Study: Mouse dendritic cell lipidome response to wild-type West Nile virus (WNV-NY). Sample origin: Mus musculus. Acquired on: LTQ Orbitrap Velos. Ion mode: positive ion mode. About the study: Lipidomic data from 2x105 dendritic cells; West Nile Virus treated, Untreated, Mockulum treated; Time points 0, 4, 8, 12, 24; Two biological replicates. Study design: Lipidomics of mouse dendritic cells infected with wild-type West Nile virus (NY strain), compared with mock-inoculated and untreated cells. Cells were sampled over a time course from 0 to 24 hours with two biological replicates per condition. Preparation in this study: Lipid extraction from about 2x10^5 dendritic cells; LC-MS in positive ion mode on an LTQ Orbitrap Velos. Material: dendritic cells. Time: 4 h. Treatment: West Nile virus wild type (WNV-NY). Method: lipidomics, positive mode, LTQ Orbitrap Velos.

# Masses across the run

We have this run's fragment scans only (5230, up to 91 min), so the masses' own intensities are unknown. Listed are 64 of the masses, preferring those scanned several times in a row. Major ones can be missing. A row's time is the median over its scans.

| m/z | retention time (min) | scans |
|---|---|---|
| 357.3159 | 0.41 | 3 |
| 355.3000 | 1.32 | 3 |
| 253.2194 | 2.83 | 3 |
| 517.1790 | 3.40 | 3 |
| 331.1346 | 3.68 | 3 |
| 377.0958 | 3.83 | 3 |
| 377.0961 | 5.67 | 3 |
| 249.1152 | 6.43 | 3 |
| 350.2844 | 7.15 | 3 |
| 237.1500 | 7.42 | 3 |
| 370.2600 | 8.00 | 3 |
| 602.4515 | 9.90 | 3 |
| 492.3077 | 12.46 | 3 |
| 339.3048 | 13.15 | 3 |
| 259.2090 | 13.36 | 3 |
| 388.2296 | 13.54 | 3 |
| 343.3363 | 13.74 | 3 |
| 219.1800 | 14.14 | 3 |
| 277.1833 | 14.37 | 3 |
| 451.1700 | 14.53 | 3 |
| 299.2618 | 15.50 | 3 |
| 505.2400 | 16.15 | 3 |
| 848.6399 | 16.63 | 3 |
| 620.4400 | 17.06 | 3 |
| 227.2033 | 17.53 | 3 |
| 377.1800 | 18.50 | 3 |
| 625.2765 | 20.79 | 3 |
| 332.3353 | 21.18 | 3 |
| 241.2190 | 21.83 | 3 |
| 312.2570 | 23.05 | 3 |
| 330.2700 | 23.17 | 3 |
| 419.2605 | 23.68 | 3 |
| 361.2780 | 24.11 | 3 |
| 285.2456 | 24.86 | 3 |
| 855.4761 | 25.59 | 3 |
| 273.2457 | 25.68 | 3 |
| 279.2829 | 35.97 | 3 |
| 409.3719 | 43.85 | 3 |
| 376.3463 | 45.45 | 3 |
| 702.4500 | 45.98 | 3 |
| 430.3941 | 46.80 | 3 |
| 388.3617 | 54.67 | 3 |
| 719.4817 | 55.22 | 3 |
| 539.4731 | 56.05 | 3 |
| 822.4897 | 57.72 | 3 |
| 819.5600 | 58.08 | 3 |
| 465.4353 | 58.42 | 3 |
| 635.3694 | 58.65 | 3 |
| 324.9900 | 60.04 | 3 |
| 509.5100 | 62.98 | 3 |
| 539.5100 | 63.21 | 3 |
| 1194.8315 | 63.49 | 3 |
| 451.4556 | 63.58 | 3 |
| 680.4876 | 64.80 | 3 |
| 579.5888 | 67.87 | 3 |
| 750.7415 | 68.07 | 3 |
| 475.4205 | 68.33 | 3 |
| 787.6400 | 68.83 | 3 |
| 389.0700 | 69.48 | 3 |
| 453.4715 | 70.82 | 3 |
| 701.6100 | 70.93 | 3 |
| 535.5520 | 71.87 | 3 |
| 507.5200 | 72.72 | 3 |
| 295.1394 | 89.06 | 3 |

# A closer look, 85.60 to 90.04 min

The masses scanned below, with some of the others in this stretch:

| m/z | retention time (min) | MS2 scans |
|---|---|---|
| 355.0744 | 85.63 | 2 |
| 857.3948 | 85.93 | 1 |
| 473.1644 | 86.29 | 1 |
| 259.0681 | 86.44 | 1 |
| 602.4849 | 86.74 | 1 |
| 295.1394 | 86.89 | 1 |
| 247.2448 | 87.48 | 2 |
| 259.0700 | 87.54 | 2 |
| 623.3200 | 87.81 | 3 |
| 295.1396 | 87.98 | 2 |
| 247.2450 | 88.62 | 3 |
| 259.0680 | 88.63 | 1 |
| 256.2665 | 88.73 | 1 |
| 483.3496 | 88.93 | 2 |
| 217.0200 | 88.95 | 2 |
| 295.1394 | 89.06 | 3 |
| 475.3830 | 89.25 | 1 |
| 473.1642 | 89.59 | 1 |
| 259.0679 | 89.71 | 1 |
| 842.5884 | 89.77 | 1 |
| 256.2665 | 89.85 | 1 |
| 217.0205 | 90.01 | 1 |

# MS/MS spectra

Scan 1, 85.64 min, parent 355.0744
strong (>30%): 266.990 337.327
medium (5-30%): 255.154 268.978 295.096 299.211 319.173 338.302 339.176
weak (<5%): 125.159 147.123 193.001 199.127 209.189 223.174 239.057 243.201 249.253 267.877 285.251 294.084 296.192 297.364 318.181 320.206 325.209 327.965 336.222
Likely siloxane background ion. A better scan would help confirm this.

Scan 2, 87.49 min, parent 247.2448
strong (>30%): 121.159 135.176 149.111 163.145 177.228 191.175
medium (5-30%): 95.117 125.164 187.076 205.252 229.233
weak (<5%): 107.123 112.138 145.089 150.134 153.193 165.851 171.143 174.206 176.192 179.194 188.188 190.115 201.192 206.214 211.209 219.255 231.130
Ion formula C18H31+; adduct and structure open. A better scan would help confirm this. Some main peaks are unassigned, so the spectrum may be mixed.

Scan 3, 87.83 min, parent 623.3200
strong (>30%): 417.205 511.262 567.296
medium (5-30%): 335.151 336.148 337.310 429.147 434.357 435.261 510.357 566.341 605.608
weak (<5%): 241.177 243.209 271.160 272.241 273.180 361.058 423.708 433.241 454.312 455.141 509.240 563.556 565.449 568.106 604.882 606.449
Best ion formula, uncertain: C33H51O7P2+. The selected precursor is its M+2 isotope peak.

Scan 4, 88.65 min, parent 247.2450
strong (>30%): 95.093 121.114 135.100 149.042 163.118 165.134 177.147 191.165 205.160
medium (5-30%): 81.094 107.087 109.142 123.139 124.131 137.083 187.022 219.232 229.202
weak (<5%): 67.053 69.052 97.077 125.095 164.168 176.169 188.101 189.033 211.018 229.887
Ion formula C18H31+; adduct and structure open. A better scan would help confirm this. Some main peaks are unassigned, so the spectrum may be mixed.

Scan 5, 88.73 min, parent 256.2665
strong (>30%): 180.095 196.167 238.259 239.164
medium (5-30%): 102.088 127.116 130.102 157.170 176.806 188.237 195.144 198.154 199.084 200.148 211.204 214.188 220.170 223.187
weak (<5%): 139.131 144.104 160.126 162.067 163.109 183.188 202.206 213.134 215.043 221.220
Best ion formula, uncertain: C16H34NO+. A better scan would help confirm this. Some main peaks are unassigned, so the spectrum may be mixed.

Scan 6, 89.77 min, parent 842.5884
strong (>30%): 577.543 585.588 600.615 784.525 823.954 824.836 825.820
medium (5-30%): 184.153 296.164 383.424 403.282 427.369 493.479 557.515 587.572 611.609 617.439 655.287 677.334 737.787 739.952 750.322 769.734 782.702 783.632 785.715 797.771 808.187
Best ion formula, uncertain: C50H76N5O6+. Another ion of the same compound would help confirm this.

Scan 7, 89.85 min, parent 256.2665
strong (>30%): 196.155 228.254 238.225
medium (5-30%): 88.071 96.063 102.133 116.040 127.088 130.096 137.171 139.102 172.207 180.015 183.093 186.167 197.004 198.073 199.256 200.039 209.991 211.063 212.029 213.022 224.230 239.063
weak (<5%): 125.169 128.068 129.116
Best ion formula, uncertain: C16H34NO+. A better scan would help confirm this. Some main peaks are unassigned, so the spectrum may be mixed.

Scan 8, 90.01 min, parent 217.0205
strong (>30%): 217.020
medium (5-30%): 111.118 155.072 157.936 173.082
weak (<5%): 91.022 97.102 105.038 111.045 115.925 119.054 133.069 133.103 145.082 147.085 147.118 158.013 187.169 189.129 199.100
No confident formula. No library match.

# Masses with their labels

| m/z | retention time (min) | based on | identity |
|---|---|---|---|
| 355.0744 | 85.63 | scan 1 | probably a siloxane background ion |
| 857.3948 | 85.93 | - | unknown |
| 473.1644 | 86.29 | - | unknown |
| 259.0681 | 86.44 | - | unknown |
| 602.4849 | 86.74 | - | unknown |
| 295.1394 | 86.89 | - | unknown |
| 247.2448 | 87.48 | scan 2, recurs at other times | probably C18H31+ (the spectrum may be mixed) (perhaps background, or a peak's tail) |
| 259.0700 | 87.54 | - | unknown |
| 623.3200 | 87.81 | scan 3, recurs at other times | perhaps an isotope peak of C33H51O7P2+ (perhaps background, or a peak's tail) |
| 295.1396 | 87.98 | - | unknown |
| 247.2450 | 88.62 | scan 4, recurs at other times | probably C18H31+ (the spectrum may be mixed) (perhaps background, or a peak's tail) |
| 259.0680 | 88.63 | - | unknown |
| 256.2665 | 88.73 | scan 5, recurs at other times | tentatively C16H34NO+ (the spectrum may be mixed) (perhaps background, or a peak's tail) |
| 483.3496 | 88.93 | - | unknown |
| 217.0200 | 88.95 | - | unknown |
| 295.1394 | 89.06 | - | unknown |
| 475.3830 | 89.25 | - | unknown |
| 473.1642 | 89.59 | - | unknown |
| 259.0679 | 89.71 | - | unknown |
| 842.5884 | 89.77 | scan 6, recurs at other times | tentatively C50H76N5O6+ (perhaps background, or a peak's tail) |
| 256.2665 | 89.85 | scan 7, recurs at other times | tentatively C16H34NO+ (the spectrum may be mixed) (perhaps background, or a peak's tail) |
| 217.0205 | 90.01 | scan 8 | unknown |